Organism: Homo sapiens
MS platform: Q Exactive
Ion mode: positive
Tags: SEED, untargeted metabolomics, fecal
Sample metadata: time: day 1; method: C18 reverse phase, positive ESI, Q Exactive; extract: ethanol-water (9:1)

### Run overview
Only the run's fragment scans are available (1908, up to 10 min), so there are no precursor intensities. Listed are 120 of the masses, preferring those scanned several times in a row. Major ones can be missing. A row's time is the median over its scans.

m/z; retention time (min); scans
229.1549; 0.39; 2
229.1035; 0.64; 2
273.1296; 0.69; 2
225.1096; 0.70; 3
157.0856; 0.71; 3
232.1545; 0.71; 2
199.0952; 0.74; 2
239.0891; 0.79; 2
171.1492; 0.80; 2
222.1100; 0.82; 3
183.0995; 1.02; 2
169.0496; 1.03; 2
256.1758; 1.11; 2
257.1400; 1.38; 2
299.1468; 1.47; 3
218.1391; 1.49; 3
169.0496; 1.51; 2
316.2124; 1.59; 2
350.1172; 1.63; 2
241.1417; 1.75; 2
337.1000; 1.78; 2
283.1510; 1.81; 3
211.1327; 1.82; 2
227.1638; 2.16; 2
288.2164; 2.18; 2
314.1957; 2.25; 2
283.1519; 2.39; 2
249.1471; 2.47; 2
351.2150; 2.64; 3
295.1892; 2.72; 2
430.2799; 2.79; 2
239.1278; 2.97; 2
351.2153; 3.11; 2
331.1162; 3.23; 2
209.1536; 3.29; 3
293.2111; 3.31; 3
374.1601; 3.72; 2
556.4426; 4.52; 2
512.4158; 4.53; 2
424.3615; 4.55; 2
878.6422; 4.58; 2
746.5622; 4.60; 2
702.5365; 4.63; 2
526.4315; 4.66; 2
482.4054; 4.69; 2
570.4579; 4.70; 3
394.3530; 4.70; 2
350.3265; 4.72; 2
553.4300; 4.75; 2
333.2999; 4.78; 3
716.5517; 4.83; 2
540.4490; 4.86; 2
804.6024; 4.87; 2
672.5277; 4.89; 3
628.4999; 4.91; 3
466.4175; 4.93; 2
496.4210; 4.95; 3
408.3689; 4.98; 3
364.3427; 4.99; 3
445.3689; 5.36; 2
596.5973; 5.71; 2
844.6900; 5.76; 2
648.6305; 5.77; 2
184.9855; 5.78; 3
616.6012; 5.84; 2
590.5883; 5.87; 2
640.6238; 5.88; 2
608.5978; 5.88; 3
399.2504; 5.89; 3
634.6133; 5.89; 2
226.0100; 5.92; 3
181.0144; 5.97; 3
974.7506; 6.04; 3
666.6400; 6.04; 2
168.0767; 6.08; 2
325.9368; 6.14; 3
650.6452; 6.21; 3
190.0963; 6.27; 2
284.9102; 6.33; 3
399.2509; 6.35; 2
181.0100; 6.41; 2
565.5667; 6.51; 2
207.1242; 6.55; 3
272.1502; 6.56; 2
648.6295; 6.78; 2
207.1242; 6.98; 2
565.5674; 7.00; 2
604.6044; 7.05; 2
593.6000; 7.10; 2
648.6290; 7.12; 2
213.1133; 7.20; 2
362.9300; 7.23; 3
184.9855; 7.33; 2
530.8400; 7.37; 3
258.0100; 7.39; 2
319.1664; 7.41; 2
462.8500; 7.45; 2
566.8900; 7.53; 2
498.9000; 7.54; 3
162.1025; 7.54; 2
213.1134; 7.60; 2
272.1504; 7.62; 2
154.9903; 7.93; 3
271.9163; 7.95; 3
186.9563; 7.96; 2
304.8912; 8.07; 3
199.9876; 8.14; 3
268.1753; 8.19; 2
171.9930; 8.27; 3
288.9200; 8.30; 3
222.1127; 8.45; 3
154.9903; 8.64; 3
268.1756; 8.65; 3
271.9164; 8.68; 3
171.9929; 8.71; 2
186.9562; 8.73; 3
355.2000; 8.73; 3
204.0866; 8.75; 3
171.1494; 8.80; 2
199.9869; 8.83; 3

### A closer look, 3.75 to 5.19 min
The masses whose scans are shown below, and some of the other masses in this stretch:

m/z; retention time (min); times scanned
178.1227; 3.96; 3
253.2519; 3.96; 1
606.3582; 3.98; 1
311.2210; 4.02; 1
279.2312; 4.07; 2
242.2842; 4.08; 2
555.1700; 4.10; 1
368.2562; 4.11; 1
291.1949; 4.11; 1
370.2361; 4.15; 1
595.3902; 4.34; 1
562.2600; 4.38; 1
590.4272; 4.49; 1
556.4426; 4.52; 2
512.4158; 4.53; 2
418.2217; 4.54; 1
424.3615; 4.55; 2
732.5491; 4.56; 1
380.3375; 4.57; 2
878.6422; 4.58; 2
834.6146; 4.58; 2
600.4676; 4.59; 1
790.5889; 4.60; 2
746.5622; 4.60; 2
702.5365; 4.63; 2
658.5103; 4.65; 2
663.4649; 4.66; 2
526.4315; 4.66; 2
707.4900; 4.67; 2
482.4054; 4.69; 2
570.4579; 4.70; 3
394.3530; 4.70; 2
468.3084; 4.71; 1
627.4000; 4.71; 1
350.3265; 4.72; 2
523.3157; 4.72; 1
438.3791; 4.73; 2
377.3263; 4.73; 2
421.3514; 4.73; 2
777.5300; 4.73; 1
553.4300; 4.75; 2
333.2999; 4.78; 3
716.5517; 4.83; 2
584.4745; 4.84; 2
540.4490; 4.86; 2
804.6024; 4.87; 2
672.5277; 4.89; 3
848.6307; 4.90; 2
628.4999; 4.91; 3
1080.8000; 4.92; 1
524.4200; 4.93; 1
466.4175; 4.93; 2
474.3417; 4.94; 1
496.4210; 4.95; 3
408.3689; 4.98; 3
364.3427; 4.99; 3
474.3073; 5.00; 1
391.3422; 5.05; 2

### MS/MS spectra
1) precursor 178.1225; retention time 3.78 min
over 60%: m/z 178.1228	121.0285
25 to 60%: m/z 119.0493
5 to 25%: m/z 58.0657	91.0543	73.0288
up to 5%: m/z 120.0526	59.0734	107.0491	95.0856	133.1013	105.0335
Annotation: Composition C11H16NO+; not identified further.
Candidates for C11H16NO [M]+, with the chance of each: trimethyl(phenacyl)azanium, C[N+](C)(C)CC(=O)c1ccccc1: 0.38; (2-formylphenyl)methyl-trimethylazanium, C[N+](C)(C)Cc1ccccc1C=O: 0.06; (3-formylphenyl)methyl-trimethylazanium, C[N+](C)(C)Cc1cccc(C=O)c1: 0.05; something else: 0.51
Peaks: 58.0657 C3H8N+; 91.0543 C7H7+ loss of C4H9NO; 119.0493 C8H7O+ loss of C3H9N; 178.1228 precursor

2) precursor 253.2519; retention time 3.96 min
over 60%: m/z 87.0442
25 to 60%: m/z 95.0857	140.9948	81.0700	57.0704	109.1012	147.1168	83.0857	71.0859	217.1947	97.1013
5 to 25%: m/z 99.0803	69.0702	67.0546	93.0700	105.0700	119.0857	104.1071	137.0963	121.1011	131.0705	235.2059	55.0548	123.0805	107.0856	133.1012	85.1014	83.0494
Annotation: Composition C17H33O+; not identified further.
Peaks: 55.0548 C4H7+; 57.0704 C4H9+; 67.0546 C5H7+; 69.0702 C5H9+; 71.0859 C5H11+; 81.0700 C6H9+; 83.0494 C5H7O+; 83.0857 C6H11+; 85.1014 C6H13+; 93.0700 C7H9+; 95.0857 C7H11+; 97.1013 C7H13+; 99.0803 C6H11O+; 107.0856 C8H11+; 109.1012 C8H13+; 121.1011 C9H13+

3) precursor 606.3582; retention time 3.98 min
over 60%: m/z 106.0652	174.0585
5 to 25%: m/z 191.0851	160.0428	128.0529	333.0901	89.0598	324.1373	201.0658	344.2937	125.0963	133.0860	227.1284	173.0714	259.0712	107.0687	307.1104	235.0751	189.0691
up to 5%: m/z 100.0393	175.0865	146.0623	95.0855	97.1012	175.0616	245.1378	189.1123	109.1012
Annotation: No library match. No formula scored well. Small ions: 125.0963 C8H13O+, 106.0652 C7H8N+, 89.0598 C4H9O2+.

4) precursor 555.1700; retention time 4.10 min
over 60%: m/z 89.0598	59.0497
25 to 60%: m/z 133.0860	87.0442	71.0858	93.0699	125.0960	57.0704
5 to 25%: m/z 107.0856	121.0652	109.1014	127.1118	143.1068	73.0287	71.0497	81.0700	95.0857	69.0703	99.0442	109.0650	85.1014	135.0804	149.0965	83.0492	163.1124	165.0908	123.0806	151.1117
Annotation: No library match. Formula candidates: C25H31O14+ 0.83. Assuming C25H31O14+: peaks explained: 165.0908 C10H13O2+, 163.1124 C11H15O+, 151.1117 C10H15O+, 149.0965 C10H13O+, 143.1068 C8H15O2+, 135.0804 C9H11O+, 133.0860 C6H13O3+, 127.1118 C8H15O+, 125.0960 C8H13O+, 123.0806 C8H11O+, 121.0652 C8H9O+, 109.1014 C8H13+, 109.0650 C7H9O+, 107.0856 C8H11+, 99.0442 C5H7O2+, 95.0857 C7H11+, 93.0699 C7H9+, 89.0598 C4H9O2+, 87.0442 C4H7O2+, 85.1014 C6H13+, 83.0492 C5H7O+, 81.0700 C6H9+, 73.0287 C3H5O2+, 71.0858 C5H11+, 71.0497 C4H7O+, 69.0703 C5H9+, 59.0497 C3H7O+, 57.0704 C4H9+.

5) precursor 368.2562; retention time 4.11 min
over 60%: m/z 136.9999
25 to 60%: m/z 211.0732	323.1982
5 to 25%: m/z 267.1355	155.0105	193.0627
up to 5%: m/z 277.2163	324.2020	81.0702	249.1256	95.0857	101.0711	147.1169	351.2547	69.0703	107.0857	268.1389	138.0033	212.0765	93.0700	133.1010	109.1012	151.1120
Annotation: Best ion formula, uncertain: C17H39NO5P+.
Peaks: 136.9999 C3H6O4P+; 155.0105 C3H8O5P+; 193.0627 C7H14O4P+; 211.0732 C7H16O5P+; 267.1355 C11H24O5P+; 323.1982 C15H32O5P+ loss of C2H7N

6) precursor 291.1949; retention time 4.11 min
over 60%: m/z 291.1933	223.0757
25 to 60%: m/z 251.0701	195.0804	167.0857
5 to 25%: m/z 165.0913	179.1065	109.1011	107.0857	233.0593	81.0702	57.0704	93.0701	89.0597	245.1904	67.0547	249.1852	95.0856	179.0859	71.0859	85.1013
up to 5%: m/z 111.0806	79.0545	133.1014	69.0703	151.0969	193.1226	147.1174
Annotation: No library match. No formula scored well. Losses from the precursor: C2H2O to 249.1852, CH2O2 to 245.1904. Small ions: 147.1174 C11H15+, 133.1014 C10H13+, 111.0806 C7H11O+, 109.1011 C8H13+, 107.0857 C8H11+, 95.0856 C7H11+, 93.0701 C7H9+, 89.0597 C4H9O2+, 85.1013 C6H13+, 81.0702 C6H9+, 79.0545 C6H7+, 71.0859 C5H11+, 69.0703 C5H9+, 67.0547 C5H7+, 57.0704 C4H9+.

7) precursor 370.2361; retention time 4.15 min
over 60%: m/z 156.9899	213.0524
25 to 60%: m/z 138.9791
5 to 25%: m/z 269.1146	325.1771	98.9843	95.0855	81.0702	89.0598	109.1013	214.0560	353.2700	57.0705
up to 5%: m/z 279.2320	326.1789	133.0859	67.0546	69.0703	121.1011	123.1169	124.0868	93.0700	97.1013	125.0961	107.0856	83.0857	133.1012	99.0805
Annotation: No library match. No formula scored well. Losses from the precursor: C2H7N to 325.1771. Small ions: 109.1013 C8H13+, 95.0855 C7H11+, 89.0598 C4H9O2+, 81.0702 C6H9+, 57.0705 C4H9+.

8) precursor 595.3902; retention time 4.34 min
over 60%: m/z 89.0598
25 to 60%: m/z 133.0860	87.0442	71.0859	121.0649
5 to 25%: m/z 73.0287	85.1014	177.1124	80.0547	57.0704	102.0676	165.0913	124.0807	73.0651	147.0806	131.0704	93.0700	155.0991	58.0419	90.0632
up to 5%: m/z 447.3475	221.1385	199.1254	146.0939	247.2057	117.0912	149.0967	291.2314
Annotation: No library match. No formula scored well. Small ions: 93.0700 C7H9+, 89.0598 C4H9O2+, 87.0442 C4H7O2+, 85.1014 C6H13+, 73.0651 C4H9O+, 73.0287 C3H5O2+, 71.0859 C5H11+, 57.0704 C4H9+. Often a marker: 89.0598 (polyethylene glycol unit); isomers are possible.

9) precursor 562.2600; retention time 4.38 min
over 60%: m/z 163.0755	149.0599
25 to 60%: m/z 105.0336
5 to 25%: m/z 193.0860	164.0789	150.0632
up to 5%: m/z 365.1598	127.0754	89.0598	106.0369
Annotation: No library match. Formula candidates: C24H40N3O12+ 0.13.

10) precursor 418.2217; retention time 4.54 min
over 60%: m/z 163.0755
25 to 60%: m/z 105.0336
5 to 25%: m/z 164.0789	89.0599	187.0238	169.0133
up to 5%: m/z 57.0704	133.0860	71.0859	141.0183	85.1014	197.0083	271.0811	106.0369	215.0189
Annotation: C23H32NO6+; most likely C23H28O6 as [M+NH4]+. No structure assigned. Likely class: Benzene and substituted derivatives.
Candidates for C23H28O6 [M+NH4]+, with the chance of each: 2-[2-(2-benzoyloxypropoxy)propoxy]propyl benzoate, CC(COC(=O)c1ccccc1)OCC(C)OCC(C)OC(=O)c1ccccc1: 0.49; 3-[3-(3-benzoyloxypropoxy)propoxy]propyl benzoate, O=C(OCCCOCCCOCCCOC(=O)c1ccccc1)c1ccccc1: 0.06; CC(COC(=O)c1ccccc1)OCC(C)OC(C)COC(=O)c1ccccc1 (in silico): 0.03; something else: 0.42
Peaks: 57.0704 C4H9+; 105.0336 C7H5O+; 163.0755 C10H11O2+; 169.0133 C7H5O5+; 187.0238 C7H7O6+

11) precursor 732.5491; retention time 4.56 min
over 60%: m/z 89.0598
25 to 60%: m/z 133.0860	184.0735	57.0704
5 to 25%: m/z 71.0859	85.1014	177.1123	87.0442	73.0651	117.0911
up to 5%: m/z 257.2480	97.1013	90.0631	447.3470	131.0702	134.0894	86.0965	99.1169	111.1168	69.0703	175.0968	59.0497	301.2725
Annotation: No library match. No formula scored well. Small ions: 89.0598 C4H9O2+, 87.0442 C4H7O2+, 85.1014 C6H13+, 73.0651 C4H9O+, 71.0859 C5H11+, 57.0704 C4H9+. Often a marker: 89.0598 (polyethylene glycol unit); isomers are possible.

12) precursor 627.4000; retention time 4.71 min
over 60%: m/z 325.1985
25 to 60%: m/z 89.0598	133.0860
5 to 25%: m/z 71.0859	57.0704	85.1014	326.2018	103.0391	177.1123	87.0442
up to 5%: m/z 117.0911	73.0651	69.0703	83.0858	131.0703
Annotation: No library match. No formula scored well. Small ions: 103.0391 C4H7O3+, 89.0598 C4H9O2+, 87.0442 C4H7O2+, 85.1014 C6H13+, 71.0859 C5H11+, 57.0704 C4H9+. Often a marker: 89.0598 (polyethylene glycol unit); isomers are possible.

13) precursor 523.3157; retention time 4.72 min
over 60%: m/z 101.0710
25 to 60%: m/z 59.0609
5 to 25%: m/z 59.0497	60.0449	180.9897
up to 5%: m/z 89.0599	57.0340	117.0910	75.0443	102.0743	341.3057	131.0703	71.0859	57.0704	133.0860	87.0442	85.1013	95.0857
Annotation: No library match. Formula candidates: C31H43N2O5+ 0.11. Small ions: 101.0710 C4H9N2O+, 60.0449 C2H6NO+, 59.0609 C2H7N2+, 59.0497 C3H7O+.

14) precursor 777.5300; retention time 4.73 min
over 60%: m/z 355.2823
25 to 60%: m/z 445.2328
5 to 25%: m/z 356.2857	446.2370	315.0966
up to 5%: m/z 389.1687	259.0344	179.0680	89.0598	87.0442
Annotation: Best ion formula, uncertain: C39H78NaO13+. This ion alone may not settle the call.
Peaks: 355.2823 C19H40NaO4+

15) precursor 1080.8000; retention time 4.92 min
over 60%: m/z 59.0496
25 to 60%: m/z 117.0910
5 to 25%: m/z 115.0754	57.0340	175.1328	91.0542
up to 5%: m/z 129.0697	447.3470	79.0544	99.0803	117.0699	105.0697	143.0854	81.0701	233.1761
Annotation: Tentatively CC(O)COC(C)COC(C)COC(C)COC(C)COC(C)COC(C)COC(C)COC(C)COC(C)COC(C)COC(C)COC(C)COC(C)COC(C)COC(C)COC(C)COC(C)CO (C54H110O19, [M+NH4]+). Likely class: Organooxygen compounds.
Candidates for C54H110O19 [M+NH4]+, with the chance of each: CC(O)COC(C)COC(C)COC(C)COC(C)COC(C)COC(C)COC(C)COC(C)COC(C)COC(C)COC(C)COC(C)COC(C)COC(C)COC(C)COC(C)COC(C)CO: 0.55; something else: 0.45
Peaks: 57.0340 C3H5O+; 59.0496 C3H7O+; 91.0542 C7H7+; 115.0754 C6H11O2+; 117.0910 C6H13O2+; 175.1328 C9H19O3+

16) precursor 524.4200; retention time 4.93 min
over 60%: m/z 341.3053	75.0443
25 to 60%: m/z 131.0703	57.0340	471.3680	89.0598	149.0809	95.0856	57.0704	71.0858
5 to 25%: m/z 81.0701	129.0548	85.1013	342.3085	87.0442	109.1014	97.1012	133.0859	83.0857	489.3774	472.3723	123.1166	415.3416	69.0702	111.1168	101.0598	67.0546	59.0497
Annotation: C27H58NO8+; most likely C27H54O8 as [M+NH4]+. No structure assigned. Likely class: Glycerolipids.
Candidates for C27H54O8 [M+NH4]+, with the chance of each: CCCCCCCCCCCCCCCCCC(=O)OCC(O)COCC(O)COCC(O)CO: 0.43; CC(C)CCCCCCCCCCCCCCC(=O)OCC(O)COCC(O)COCC(O)CO: 0.04; 1,3-bis(2,3-dihydroxypropoxy)propan-2-yl octadecanoate, CCCCCCCCCCCCCCCCCC(=O)OC(COCC(O)CO)COCC(O)CO: 0.03; something else: 0.50
Peaks: 57.0340 C3H5O+; 57.0704 C4H9+; 59.0497 C3H7O+; 67.0546 C5H7+; 69.0702 C5H9+; 71.0858 C5H11+; 75.0443 C3H7O2+; 81.0701 C6H9+; 83.0857 C6H11+; 85.1013 C6H13+; 87.0442 C4H7O2+; 95.0856 C7H11+; 97.1012 C7H13+; 101.0598 C5H9O2+; 109.1014 C8H13+; 111.1168 C8H15+; 123.1166 C9H15+; 129.0548 C6H9O3+; 131.0703 C6H11O3+; 149.0809 C6H13O4+; 415.3416 C24H47O5+; 471.3680 C27H51O6+ loss of 2 H2O + NH3; 489.3774 C27H53O7+ loss of H2O + NH3

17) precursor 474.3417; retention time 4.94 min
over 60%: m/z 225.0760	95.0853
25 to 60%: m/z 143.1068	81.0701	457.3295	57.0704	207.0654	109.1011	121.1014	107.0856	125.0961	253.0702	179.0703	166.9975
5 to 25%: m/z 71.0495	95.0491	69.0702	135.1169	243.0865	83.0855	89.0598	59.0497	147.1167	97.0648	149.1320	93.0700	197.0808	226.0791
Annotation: Best ion formula, uncertain: C23H49NNaO7+. This ion alone may not settle the call.
Peaks: 57.0704 C4H9+; 59.0497 C3H7O+; 69.0702 C5H9+; 71.0495 C4H7O+; 81.0701 C6H9+; 83.0855 C6H11+; 89.0598 C4H9O2+; 93.0700 C7H9+; 95.0491 C6H7O+; 95.0853 C7H11+; 97.0648 C6H9O+; 107.0856 C8H11+; 109.1011 C8H13+; 121.1014 C9H13+; 125.0961 C8H13O+; 135.1169 C10H15+; 143.1068 C8H15O2+; 147.1167 C11H15+; 149.1320 C11H17+; 179.0703 C10H11O3+; 197.0808 C10H13O4+

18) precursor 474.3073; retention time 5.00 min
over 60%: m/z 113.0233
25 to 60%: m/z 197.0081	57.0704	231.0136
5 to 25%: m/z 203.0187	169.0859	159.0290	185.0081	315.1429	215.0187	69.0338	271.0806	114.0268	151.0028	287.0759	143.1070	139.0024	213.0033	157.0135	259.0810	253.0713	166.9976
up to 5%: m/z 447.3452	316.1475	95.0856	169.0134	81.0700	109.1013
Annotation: Best ion formula, uncertain: C24H44NO8+.
Candidates for C24H40O8 [M+NH4]+, with the chance of each: CC(C)COC(=O)C1C(C(=O)OCC(C)C)C(C(=O)OCC(C)C)C1C(=O)OCC(C)C: 0.23; something else: 0.77
Peaks: 57.0704 C4H9+; 69.0338 C4H5O+; 95.0856 C7H11+; 113.0233 C5H5O3+; 143.1070 C8H15O2+; 157.0135 C6H5O5+; 159.0290 C6H7O5+; 169.0134 C7H5O5+; 169.0859 C9H13O3+; 185.0081 C7H5O6+; 197.0081 C8H5O6+; 203.0187 C7H7O7+; 213.0033 C8H5O7+; 215.0187 C8H7O7+; 231.0136 C8H7O8+; 253.0713 C12H13O6+; 259.0810 C11H15O7+; 315.1429 C15H23O7+

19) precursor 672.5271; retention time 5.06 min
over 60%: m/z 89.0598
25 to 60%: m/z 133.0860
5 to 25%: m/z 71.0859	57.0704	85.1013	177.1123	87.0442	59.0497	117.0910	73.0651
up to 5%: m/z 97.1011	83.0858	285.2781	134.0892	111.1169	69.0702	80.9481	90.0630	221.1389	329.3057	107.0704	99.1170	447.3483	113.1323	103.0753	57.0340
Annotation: [M+NH4]+ of C34H70O11; a weak lead is CCCCCCCCCCCCCCOCCOCCOCCOCCOCCOCCOCCOCCOCCOCCO or something close to it. Likely class: Organooxygen compounds.
Peaks: 57.0704 C4H9+; 59.0497 C3H7O+; 71.0859 C5H11+; 73.0651 C4H9O+; 85.1013 C6H13+; 87.0442 C4H7O2+; 89.0598 C4H9O2+; 97.1011 C7H13+; 117.0910 C6H13O2+; 133.0860 C6H13O3+; 177.1123 C8H17O4+

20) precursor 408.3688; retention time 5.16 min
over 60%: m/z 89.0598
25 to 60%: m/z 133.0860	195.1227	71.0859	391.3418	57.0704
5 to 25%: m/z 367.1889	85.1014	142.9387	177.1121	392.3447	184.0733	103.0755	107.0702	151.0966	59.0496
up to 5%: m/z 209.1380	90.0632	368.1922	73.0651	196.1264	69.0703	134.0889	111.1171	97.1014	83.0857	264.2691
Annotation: [M+NH4]+ of C22H46O5; a weak lead is 2-[2-[2-(2-tetradecoxyethoxy)ethoxy]ethoxy]ethanol, CCCCCCCCCCCCCCOCCOCCOCCOCCO or something close to it. Likely class: Organooxygen compounds.
Peaks: 57.0704 C4H9+; 59.0496 C3H7O+; 71.0859 C5H11+; 85.1014 C6H13+; 103.0755 C5H11O2+; 107.0702 C4H11O3+; 151.0966 C6H15O4+; 195.1227 C8H19O5+; 209.1380 C9H21O5+; 391.3418 C22H47O5+ loss of NH3

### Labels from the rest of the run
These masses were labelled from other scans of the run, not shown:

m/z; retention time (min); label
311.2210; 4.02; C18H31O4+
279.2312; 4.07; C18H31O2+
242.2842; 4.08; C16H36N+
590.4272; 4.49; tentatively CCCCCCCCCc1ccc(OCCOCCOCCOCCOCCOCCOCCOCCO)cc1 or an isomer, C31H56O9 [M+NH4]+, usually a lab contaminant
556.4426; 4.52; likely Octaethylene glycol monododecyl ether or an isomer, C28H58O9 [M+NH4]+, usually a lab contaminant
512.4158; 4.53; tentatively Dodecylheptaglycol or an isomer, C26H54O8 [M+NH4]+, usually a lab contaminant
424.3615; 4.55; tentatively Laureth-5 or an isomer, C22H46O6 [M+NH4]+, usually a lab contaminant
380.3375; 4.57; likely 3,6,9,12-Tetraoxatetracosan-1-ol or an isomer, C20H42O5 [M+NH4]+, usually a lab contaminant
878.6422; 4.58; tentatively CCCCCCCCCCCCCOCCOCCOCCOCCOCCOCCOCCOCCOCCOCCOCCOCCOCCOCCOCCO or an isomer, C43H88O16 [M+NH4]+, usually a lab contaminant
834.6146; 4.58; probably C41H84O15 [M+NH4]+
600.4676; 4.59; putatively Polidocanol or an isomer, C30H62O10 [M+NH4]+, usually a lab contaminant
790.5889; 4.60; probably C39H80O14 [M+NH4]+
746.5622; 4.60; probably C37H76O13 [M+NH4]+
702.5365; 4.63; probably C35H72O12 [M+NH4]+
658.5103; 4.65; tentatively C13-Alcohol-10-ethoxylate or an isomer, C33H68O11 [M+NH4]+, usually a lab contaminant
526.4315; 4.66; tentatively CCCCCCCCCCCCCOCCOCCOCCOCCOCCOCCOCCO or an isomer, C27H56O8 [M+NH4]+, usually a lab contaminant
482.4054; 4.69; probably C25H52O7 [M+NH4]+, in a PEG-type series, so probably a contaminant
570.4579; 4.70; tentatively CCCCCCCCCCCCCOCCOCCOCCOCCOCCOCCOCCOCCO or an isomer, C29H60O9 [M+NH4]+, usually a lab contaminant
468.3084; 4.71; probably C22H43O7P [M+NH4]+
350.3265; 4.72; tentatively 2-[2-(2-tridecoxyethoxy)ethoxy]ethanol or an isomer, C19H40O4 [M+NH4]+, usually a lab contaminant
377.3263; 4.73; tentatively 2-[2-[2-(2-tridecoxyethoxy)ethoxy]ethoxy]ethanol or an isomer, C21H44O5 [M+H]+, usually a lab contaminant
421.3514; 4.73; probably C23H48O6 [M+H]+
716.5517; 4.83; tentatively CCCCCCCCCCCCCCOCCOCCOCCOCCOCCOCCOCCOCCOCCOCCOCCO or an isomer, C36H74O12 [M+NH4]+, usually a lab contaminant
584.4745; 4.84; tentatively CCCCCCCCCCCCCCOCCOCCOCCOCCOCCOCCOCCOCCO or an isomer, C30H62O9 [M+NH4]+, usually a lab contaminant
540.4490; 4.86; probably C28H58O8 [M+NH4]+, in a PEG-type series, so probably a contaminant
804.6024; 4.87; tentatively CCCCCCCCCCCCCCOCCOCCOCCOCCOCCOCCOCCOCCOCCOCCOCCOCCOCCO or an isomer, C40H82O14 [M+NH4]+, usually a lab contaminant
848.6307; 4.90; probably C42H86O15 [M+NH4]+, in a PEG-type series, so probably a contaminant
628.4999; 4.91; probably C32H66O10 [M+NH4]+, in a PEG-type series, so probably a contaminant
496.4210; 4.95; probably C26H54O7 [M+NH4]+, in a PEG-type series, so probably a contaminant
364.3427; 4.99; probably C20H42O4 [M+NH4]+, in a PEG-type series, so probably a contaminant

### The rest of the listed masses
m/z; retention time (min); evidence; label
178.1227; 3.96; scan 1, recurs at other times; C11H16NO+ (perhaps background, or a peak's tail)
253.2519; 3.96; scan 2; C17H33O+
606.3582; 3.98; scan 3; unassigned
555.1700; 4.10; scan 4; unassigned
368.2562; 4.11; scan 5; tentatively C17H39NO5P+
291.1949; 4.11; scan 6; unassigned
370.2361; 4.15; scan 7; unassigned
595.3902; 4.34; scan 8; unassigned
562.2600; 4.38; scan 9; unassigned
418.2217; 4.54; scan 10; probably C23H28O6 [M+NH4]+
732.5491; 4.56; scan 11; unassigned
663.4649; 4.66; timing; probably [M+Na]+ of the molecule that gives 658.5103 (tentatively C13-Alcohol-10-ethoxylate or an isomer), usually a lab contaminant
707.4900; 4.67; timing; probably [M+Na]+ of the molecule that gives 702.5365 (C35H72O12)
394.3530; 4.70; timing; probably [M+NH4]+ of the molecule that gives 377.3263 (C21H44O5), usually a lab contaminant
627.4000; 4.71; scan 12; unassigned
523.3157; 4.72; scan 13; unassigned
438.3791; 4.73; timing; probably [M+NH4]+ of the molecule that gives 421.3514 (C23H48O6)
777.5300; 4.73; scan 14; tentatively C39H78NaO13+
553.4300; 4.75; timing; probably [M+H]+ of the molecule that gives 570.4579 (tentatively CCCCCCCCCCCCCOCCOCCOCCOCCOCCOCCOCCOCCO or an isomer), usually a lab contaminant
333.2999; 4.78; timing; probably [M+H]+ of the molecule that gives 350.3265 (tentatively 2-[2-(2-tridecoxyethoxy)ethoxy]ethanol or an isomer), usually a lab contaminant
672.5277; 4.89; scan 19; tentatively CCCCCCCCCCCCCCOCCOCCOCCOCCOCCOCCOCCOCCOCCOCCO or an isomer, C34H70O11 [M+NH4]+, usually a lab contaminant
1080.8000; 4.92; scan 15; tentatively CC(O)COC(C)COC(C)COC(C)COC(C)COC(C)COC(C)COC(C)COC(C)COC(C)COC(C)COC(C)COC(C)COC(C)COC(C)COC(C)COC(C)COC(C)CO, C54H110O19 [M+NH4]+, usually a lab contaminant
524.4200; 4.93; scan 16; probably C27H54O8 [M+NH4]+
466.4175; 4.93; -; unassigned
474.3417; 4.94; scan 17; tentatively C23H49NNaO7+
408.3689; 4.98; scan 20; tentatively 2-[2-[2-(2-tetradecoxyethoxy)ethoxy]ethoxy]ethanol or an isomer, C22H46O5 [M+NH4]+, usually a lab contaminant
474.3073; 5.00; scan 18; tentatively C24H44NO8+
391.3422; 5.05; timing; probably [M+H]+ of the molecule that gives 408.3689 (C22H46O5), usually a lab contaminant

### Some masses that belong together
- At 4.63 min, 2 masses probably come from one molecule, C35H72O12: 702.5365 [M+NH4]+ and 707.4900 [M+Na]+.
- At 4.65 min, 2 masses probably come from one molecule, tentatively C13-Alcohol-10-ethoxylate or an isomer (C33H68O11), usually a lab contaminant: 658.5103 [M+NH4]+ and 663.4649 [M+Na]+.
- At 4.70 min, 2 masses probably come from one molecule, tentatively CCCCCCCCCCCCCOCCOCCOCCOCCOCCOCCOCCOCCO or an isomer (C29H60O9), usually a lab contaminant: 570.4579 [M+NH4]+ and 553.4300 [M+H]+.
- At 4.72 min, 2 masses probably come from one molecule, tentatively 2-[2-(2-tridecoxyethoxy)ethoxy]ethanol or an isomer (C19H40O4), usually a lab contaminant: 350.3265 [M+NH4]+ and 333.2999 [M+H]+.
- At 4.73 min, 2 masses probably come from one molecule, tentatively 2-[2-[2-(2-tridecoxyethoxy)ethoxy]ethoxy]ethanol or an isomer (C21H44O5), usually a lab contaminant: 377.3263 [M+H]+ and 394.3530 [M+NH4]+.
- At 4.73 min, 2 masses probably come from one molecule, C23H48O6: 421.3514 [M+H]+ and 438.3791 [M+NH4]+.
- At 4.98 min, 2 masses probably come from one molecule, tentatively 2-[2-[2-(2-tetradecoxyethoxy)ethoxy]ethoxy]ethanol or an isomer (C22H46O5), usually a lab contaminant: 408.3689 [M+NH4]+ and 391.3422 [M+H]+.